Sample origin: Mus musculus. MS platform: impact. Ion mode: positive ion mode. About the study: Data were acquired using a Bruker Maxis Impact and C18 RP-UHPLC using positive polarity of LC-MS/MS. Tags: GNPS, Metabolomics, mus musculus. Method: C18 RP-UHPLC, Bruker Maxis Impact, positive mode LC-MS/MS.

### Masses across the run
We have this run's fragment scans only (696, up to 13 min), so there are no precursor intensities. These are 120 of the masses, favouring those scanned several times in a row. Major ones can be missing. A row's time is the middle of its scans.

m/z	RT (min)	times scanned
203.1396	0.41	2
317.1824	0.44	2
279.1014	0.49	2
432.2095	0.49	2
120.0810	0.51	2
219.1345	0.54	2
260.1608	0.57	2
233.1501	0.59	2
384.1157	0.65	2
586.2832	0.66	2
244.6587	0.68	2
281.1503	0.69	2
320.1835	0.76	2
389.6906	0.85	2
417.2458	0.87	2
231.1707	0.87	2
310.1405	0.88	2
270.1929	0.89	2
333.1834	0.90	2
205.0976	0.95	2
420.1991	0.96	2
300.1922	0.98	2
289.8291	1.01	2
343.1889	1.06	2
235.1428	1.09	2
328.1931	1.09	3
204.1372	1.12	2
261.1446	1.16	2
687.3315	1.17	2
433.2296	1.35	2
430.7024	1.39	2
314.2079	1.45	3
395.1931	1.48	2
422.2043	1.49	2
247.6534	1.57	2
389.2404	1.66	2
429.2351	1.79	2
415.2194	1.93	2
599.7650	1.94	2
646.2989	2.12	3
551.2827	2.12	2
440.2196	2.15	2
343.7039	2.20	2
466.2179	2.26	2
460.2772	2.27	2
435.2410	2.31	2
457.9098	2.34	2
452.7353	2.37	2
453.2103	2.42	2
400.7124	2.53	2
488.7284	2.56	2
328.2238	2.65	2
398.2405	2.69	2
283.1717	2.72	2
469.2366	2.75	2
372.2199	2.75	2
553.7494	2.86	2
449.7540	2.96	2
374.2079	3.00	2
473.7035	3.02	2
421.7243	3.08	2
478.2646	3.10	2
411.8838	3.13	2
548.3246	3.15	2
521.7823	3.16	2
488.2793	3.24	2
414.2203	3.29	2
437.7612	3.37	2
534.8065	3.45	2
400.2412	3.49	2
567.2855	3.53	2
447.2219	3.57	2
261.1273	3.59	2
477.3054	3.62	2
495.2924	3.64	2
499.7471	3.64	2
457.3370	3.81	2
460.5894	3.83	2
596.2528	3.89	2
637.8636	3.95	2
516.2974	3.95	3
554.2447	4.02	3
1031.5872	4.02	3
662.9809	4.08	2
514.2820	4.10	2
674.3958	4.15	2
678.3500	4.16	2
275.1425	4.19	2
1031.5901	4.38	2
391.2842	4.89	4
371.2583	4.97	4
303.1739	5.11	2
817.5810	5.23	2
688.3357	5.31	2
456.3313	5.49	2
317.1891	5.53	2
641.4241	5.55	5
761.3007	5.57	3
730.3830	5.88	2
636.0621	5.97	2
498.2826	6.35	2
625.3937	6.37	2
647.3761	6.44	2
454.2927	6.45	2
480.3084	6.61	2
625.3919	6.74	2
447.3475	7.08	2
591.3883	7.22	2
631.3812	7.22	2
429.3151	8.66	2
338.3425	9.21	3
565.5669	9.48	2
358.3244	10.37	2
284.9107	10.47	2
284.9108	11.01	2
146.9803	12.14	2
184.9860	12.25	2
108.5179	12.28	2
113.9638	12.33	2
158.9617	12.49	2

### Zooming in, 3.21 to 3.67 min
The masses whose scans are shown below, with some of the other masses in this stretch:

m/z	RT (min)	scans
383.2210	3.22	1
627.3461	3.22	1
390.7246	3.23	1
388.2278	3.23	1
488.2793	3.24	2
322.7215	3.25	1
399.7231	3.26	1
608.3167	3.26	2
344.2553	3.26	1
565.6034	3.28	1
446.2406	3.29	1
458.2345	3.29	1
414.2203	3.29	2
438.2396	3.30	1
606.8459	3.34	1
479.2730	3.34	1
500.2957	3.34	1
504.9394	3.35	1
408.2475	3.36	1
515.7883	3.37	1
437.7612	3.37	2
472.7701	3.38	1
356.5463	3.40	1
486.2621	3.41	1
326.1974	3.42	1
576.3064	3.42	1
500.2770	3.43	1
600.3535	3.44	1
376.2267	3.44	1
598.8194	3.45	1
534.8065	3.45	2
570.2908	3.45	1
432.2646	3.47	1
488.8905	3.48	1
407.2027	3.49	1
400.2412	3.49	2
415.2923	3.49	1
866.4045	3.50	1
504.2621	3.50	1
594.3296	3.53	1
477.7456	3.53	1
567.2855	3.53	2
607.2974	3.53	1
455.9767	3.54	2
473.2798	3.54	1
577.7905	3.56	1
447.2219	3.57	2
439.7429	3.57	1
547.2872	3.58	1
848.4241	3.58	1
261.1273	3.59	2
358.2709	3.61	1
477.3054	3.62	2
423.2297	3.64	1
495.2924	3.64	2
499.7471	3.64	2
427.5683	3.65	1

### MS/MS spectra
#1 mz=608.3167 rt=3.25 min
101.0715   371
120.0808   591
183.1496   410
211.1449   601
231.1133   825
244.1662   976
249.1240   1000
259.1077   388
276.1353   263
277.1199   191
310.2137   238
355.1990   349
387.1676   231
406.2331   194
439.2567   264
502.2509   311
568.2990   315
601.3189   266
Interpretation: Low-mass fragments fit 101.0715 C4H9N2O+.

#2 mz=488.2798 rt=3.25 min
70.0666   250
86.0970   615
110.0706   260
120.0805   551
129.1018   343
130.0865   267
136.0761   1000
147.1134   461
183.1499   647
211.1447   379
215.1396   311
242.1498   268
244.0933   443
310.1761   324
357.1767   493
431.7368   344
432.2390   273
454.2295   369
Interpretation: Low-mass fragments fit 130.0865 C6H12NO2+, 110.0706 C5H8N3+, 86.0970 C5H12N+. Often a marker: 110.0706 (histidine immonium), 86.0970 (leucine or isoleucine immonium); isomers are possible.

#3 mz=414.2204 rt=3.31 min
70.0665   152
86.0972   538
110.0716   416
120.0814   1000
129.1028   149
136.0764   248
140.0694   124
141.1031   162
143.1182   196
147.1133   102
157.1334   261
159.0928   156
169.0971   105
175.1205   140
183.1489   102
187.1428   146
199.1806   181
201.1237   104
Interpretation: Ion formula probably C17H33N3NaO7+. Another ion of the same compound would help confirm this. Confidence 0.75.
Peak formulas, by exact mass:
- 86.0972 C5H12N+
- 110.0716 C5H8N3+
- 141.1031 C7H13N2O+
- 143.1182 C7H15N2O+
- 157.1334 C8H17N2O+
- 169.0971 C8H13N2O2+
- 183.1489 C10H19N2O+
- 199.1806 C11H23N2O+

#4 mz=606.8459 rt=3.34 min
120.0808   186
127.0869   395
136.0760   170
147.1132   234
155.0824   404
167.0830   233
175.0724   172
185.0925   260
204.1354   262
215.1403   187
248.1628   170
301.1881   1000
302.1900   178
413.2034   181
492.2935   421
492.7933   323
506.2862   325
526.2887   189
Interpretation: Low-mass fragments fit 127.0869 C6H11N2O+.

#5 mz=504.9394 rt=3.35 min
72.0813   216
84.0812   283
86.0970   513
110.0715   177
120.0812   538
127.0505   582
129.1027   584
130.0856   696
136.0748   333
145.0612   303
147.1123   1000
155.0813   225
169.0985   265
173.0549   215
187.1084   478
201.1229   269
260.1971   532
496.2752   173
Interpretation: Low-mass fragments fit 173.0549 C6H9N2O4+, 86.0970 C5H12N+, 84.0812 C5H10N+, 72.0813 C4H10N+. Often a marker: 86.0970 (leucine or isoleucine immonium), 84.0812 (lysine or pipecolate immonium); isomers are possible.

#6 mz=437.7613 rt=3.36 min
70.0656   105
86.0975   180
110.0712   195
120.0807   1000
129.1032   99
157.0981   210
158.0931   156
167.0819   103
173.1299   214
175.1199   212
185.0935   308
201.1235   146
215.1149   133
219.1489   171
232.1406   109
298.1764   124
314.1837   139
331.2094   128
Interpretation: Low-mass fragments fit 70.0656 C4H8N+.

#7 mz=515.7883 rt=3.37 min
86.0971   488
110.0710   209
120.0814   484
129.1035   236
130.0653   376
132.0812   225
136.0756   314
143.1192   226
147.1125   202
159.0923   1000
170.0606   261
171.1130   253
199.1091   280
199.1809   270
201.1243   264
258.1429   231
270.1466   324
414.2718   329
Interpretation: Low-mass fragments fit 132.0812 C9H10N+, 130.0653 C9H8N+, 86.0971 C5H12N+. Often a marker: 130.0653 (indole methylene), 86.0971 (leucine or isoleucine immonium); isomers are possible.

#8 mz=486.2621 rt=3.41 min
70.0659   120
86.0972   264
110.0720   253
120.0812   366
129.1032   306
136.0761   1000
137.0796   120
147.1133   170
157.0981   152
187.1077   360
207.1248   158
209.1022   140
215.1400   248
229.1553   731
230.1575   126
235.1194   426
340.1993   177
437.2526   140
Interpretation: Low-mass fragments fit 86.0972 C5H12N+, 70.0659 C4H8N+. Often a marker: 86.0972 (leucine or isoleucine immonium); isomers are possible.

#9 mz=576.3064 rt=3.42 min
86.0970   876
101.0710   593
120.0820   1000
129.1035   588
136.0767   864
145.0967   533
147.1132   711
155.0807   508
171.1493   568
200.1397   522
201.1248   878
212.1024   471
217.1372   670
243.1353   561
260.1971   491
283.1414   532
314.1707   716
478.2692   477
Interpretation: Ion C25H46N5O8S+, likely [M+H]+ of C25H45N5O8S; structure open. Confidence 0.90. Class: Carboxylic acids and derivatives. This scan alone may not settle the call.
Peak formulas, by exact mass:
- 86.0970 C5H12N+
- 101.0710 C4H9N2O+
- 145.0967 C6H13N2O2+
- 155.0807 C7H11N2O2+
- 171.1493 C9H19N2O+
- 200.1397 C9H18N3O2+
- 201.1248 C12H15N3+•
- 212.1024 C9H14N3O3+
- 217.1372 C10H21N2OS+
- 243.1353 C11H19N2O4+
- 260.1971 C12H26N3O3+
- 314.1707 C14H24N3O5+
- 478.2692 C20H40N5O6S+ (C5H6O2 lost)
Chance of each structure for C25H45N5O8S [M+H]+:
- CSCCC(NC(=O)C(CC(C)C)NC(=O)C(CC(=O)O)NC(=O)C(NC(=O)C(N)C(C)C)C(C)C)C(=O)O (in silico): 0.08
- CCC(C)C(NC(=O)C(CC(=O)O)NC(=O)C(NC(=O)C(N)C(C)C)C(C)C)C(=O)NC(CCSC)C(=O)O (in silico): 0.05
- something else: 0.87

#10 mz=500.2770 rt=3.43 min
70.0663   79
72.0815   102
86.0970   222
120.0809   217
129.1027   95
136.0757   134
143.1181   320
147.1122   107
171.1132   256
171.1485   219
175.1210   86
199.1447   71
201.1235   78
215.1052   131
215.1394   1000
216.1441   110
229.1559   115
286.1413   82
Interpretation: Low-mass fragments fit 86.0970 C5H12N+, 72.0815 C4H10N+. Often a marker: 86.0970 (leucine or isoleucine immonium); isomers are possible.

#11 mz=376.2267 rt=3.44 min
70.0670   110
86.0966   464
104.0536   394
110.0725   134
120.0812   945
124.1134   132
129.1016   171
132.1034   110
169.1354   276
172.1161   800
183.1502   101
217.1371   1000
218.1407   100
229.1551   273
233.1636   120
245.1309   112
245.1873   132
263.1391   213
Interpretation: [M+H]+ of C17H33N3O4S; a weak lead is Met-Leu-Leu, CSCCC(N)C(=O)NC(CC(C)C)C(=O)NC(CC(C)C)C(=O)O or something close to it. This scan alone may not settle the call. Confidence 0.52.
Peak formulas, by exact mass:
- 86.0966 C5H12N+
- 104.0536 C4H10NS+
- 172.1161 C9H18NS+
- 183.1502 C10H19N2O+
- 217.1371 C10H21N2OS+
- 229.1551 C11H21N2O3+
- 233.1636 C14H21N2O+
- 245.1309 C11H21N2O2S+
- 245.1873 C12H25N2O3+

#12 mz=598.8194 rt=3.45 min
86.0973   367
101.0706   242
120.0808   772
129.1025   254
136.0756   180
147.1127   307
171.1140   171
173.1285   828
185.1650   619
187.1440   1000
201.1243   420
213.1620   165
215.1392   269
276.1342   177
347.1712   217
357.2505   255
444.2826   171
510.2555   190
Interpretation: Low-mass fragments fit 101.0706 C4H9N2O+, 86.0973 C5H12N+. Often a marker: 86.0973 (leucine or isoleucine immonium); isomers are possible.

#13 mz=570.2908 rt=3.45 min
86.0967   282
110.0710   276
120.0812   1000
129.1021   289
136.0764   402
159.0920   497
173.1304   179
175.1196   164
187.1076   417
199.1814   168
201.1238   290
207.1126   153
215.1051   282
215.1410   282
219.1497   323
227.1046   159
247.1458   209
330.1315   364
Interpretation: Ion C29H40N5O7+, likely [M+H]+ of C29H39N5O7; structure open. Confidence 0.83.
Peak formulas, by exact mass:
- 86.0967 C5H12N+
- 110.0710 C5H8N3+
- 159.0920 C10H11N2+
- 187.1076 C8H15N2O3+
- 199.1814 C11H23N2O+
- 201.1238 C9H17N2O3+
- 207.1126 C11H15N2O2+
- 215.1051 C12H13N3O+•
- 215.1410 C13H17N3+•
- 219.1497 C13H19N2O+
- 227.1046 C13H13N3O+•
Chance of each structure for C29H39N5O7 [M+H]+:
- DADLE, CC(C)CC(NC(=O)C(Cc1ccccc1)NC(=O)CNC(=O)C(C)NC(=O)C(N)Cc1ccc(O)cc1)C(=O)O: 0.23
- something else: 0.77

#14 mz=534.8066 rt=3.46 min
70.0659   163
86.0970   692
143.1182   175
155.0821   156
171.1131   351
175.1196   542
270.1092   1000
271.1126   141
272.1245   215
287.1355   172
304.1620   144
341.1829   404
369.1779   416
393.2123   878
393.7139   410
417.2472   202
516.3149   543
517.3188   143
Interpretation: Low-mass fragments fit 143.1182 C7H15N2O+, 86.0970 C5H12N+, 70.0659 C4H8N+. Often a marker: 86.0970 (leucine or isoleucine immonium), 70.0659 (proline immonium); isomers are possible.

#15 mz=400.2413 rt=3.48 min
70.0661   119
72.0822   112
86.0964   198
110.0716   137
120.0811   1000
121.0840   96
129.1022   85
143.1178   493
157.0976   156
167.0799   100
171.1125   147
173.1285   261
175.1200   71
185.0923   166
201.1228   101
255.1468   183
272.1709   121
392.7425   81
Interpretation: Low-mass fragments fit 86.0964 C5H12N+, 70.0661 C4H8N+. Often a marker: 86.0964 (leucine or isoleucine immonium); isomers are possible.

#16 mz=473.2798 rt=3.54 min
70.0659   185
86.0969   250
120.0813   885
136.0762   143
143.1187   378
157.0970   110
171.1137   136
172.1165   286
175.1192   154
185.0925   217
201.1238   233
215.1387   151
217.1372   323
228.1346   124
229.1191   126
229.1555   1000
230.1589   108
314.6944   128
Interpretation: Ion C22H41N4O5S+, likely [M+H]+ of C22H40N4O5S; structure open. This scan alone may not settle the call. Confidence 0.78.
Peak formulas, by exact mass:
- 70.0659 C4H8N+
- 86.0969 C5H12N+
- 143.1187 C7H15N2O+
- 157.0970 C7H13N2O2+
- 171.1137 C8H15N2O2+
- 172.1165 C9H18NS+
- 185.0925 C8H13N2O3+
- 201.1238 C9H17N2O3+
- 215.1387 C10H19N2O3+
- 217.1372 C10H21N2OS+
- 228.1346 C10H18N3O3+
- 229.1191 C10H17N2O4+
- 229.1555 C11H21N2O3+

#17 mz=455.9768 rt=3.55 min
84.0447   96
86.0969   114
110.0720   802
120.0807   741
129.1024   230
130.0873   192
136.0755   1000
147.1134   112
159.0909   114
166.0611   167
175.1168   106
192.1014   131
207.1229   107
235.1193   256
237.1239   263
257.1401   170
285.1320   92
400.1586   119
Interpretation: Low-mass fragments fit 159.0909 C10H11N2+, 86.0969 C5H12N+, 84.0447 C4H6NO+.

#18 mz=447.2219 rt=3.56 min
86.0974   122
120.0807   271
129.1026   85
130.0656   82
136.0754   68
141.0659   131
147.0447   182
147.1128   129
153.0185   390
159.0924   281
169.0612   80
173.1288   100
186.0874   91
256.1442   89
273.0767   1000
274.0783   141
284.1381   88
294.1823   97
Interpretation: Low-mass fragments fit 130.0656 C9H8N+, 86.0974 C5H12N+.

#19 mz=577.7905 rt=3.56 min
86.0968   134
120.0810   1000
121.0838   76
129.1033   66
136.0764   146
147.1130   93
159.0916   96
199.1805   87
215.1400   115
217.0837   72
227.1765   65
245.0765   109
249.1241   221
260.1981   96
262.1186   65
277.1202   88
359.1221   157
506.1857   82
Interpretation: Low-mass fragments fit 159.0916 C10H11N2+, 86.0968 C5H12N+.

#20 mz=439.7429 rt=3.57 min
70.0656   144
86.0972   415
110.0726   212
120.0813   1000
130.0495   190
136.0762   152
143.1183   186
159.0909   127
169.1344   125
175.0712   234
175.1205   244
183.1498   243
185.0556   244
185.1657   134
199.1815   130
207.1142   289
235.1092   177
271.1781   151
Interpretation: Low-mass fragments fit 169.1344 C9H17N2O+, 159.0909 C10H11N2+, 143.1183 C7H15N2O+, 130.0495 C5H8NO3+, 86.0972 C5H12N+, 70.0656 C4H8N+. Often a marker: 86.0972 (leucine or isoleucine immonium); isomers are possible.

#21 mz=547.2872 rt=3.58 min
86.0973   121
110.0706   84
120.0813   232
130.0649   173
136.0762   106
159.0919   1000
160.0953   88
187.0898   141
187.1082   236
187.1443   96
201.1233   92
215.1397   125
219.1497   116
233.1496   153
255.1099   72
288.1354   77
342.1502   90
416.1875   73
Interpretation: Ion C26H39N6O7+, likely [M+H]+ of C26H38N6O7; structure open. Confidence 0.81.
Peak formulas, by exact mass:
- 86.0973 C5H12N+
- 110.0706 C5H8N3+
- 130.0649 C9H8N+
- 159.0919 C10H11N2+
- 187.1082 C8H15N2O3+
- 187.1443 C9H19N2O2+
- 201.1233 C9H17N2O3+
- 215.1397 C10H19N2O3+
- 219.1497 C13H19N2O+
- 342.1502 C23H20NO2+

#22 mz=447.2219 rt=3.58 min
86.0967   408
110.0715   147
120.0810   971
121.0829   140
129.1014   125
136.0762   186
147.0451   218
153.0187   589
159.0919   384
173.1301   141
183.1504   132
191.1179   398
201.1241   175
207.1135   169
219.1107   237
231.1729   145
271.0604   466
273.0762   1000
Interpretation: Candidate ion formulas, none certain: C19H33N6NaO3P+, score 0.12. Low-mass fragments fit 159.0919 C10H11N2+, 86.0967 C5H12N+. Often a marker: 159.0919 (tryptophan immonium), 86.0967 (leucine or isoleucine immonium); isomers are possible.

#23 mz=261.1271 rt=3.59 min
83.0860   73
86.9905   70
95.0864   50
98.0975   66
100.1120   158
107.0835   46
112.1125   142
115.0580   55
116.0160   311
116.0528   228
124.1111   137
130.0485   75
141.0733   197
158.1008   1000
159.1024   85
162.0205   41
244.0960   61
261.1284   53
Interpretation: Likely 2-[(2-pentyl-1,3-thiazolidine-4-carbonyl)amino]acetic acid, CCCCCC1NC(C(=O)NCC(=O)O)CS1 or a close isomer (C11H20N2O3S, [M+H]+). Confidence 0.76. Class: Carboxylic acids and derivatives.
Peak formulas, by exact mass:
- 83.0860 C6H11+
- 86.9905 C3H3OS+
- 95.0864 C7H11+
- 100.1120 C6H14N+
- 112.1125 C7H14N+
- 115.0580 C6H11S+
- 116.0160 C4H6NOS+
- 116.0528 C5H10NS+
- 124.1111 C8H14N+
- 141.0733 C8H13S+
- 158.1008 C8H16NS+
- 261.1284 precursor

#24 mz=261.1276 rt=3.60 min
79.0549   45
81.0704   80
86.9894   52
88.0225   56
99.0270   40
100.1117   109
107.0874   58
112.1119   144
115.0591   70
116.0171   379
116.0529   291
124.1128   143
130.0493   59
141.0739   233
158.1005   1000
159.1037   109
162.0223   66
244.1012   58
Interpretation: Likely 2-[(2-pentyl-1,3-thiazolidine-4-carbonyl)amino]acetic acid, CCCCCC1NC(C(=O)NCC(=O)O)CS1 or a close isomer (C11H20N2O3S, [M+H]+). Confidence 0.77. Class: Carboxylic acids and derivatives.
Peak formulas, by exact mass:
- 79.0549 C6H7+
- 81.0704 C6H9+
- 86.9894 C3H3OS+
- 88.0225 C3H6NS+
- 99.0270 C5H7S+
- 100.1117 C6H14N+
- 112.1119 C7H14N+
- 116.0171 C4H6NOS+
- 116.0529 C5H10NS+
- 124.1128 C8H14N+
- 130.0493 C5H8NO3+
- 141.0739 C8H13S+
- 158.1005 C8H16NS+
- 162.0223 C5H8NO3S+ (C6H13N lost)
- 244.1012 C11H18NO3S+ (NH3 lost)

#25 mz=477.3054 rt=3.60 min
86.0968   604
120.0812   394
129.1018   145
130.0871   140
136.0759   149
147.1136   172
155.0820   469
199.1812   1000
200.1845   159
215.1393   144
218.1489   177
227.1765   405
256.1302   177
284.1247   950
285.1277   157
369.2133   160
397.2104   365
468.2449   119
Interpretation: Low-mass fragments fit 130.0871 C6H12NO2+, 86.0968 C5H12N+. Often a marker: 86.0968 (leucine or isoleucine immonium); isomers are possible.

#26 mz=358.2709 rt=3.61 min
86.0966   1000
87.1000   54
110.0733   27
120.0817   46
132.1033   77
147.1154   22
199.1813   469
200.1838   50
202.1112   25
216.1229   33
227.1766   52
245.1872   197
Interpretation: Ion C18H36N3O4+, likely [M+H]+ of C18H35N3O4; structure open. Confidence 0.97.
Peak formulas, by exact mass:
- 86.0966 C5H12N+
- 199.1813 C11H23N2O+
- 227.1766 C12H23N2O2+
- 245.1872 C12H25N2O3+
Chance of each structure for C18H35N3O4 [M+H]+:
- Leu-leu-leu, CC(C)CC(N)C(=O)NC(CC(C)C)C(=O)NC(CC(C)C)C(=O)O: 0.15
- Ile-Ile-Ile, CCC(C)C(N)C(=O)NC(C(=O)NC(C(=O)O)C(C)CC)C(C)CC: 0.04
- something else: 0.81

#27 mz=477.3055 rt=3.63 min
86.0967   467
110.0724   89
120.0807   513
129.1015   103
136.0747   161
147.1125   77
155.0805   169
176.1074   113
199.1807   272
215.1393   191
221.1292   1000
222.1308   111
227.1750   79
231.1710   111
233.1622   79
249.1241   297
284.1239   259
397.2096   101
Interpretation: Low-mass fragments fit 86.0967 C5H12N+. Often a marker: 86.0967 (leucine or isoleucine immonium); isomers are possible.

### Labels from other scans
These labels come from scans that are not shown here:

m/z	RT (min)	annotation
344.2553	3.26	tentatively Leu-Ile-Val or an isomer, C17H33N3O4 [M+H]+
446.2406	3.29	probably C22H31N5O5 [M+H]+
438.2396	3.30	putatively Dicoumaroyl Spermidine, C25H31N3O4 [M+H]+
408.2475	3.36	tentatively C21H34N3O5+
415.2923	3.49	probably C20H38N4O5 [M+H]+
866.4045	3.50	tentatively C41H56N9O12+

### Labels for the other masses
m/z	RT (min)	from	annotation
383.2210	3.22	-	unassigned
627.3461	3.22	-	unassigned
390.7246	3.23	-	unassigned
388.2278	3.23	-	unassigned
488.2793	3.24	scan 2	unassigned
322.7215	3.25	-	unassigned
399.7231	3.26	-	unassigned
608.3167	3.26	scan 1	unassigned
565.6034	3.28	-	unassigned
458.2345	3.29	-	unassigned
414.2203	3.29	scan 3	tentatively C17H33N3NaO7+
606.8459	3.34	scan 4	unassigned
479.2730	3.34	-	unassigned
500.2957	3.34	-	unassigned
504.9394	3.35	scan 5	unassigned
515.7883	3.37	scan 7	unassigned
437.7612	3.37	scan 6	unassigned
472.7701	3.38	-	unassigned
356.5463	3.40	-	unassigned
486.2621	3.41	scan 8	unassigned
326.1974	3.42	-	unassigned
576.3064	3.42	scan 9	probably C25H45N5O8S [M+H]+
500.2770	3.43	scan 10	unassigned
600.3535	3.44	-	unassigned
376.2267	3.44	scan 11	tentatively Met-Leu-Leu or an isomer, C17H33N3O4S [M+H]+
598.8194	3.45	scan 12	unassigned
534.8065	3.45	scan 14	unassigned
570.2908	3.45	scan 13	probably C29H39N5O7 [M+H]+
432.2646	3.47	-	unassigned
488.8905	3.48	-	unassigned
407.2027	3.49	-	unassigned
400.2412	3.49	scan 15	unassigned
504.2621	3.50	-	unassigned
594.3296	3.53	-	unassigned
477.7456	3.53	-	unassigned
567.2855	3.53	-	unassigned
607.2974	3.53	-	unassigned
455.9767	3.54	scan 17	unassigned
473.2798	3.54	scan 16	probably C22H40N4O5S [M+H]+
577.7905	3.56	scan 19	unassigned
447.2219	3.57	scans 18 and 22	unassigned
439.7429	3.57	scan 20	unassigned
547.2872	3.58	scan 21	probably C26H38N6O7 [M+H]+
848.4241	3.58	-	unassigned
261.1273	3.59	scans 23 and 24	likely 2-[(2-pentyl-1,3-thiazolidine-4-carbonyl)amino]acetic acid or an isomer, C11H20N2O3S [M+H]+
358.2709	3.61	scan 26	probably C18H35N3O4 [M+H]+
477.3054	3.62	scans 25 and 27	unassigned
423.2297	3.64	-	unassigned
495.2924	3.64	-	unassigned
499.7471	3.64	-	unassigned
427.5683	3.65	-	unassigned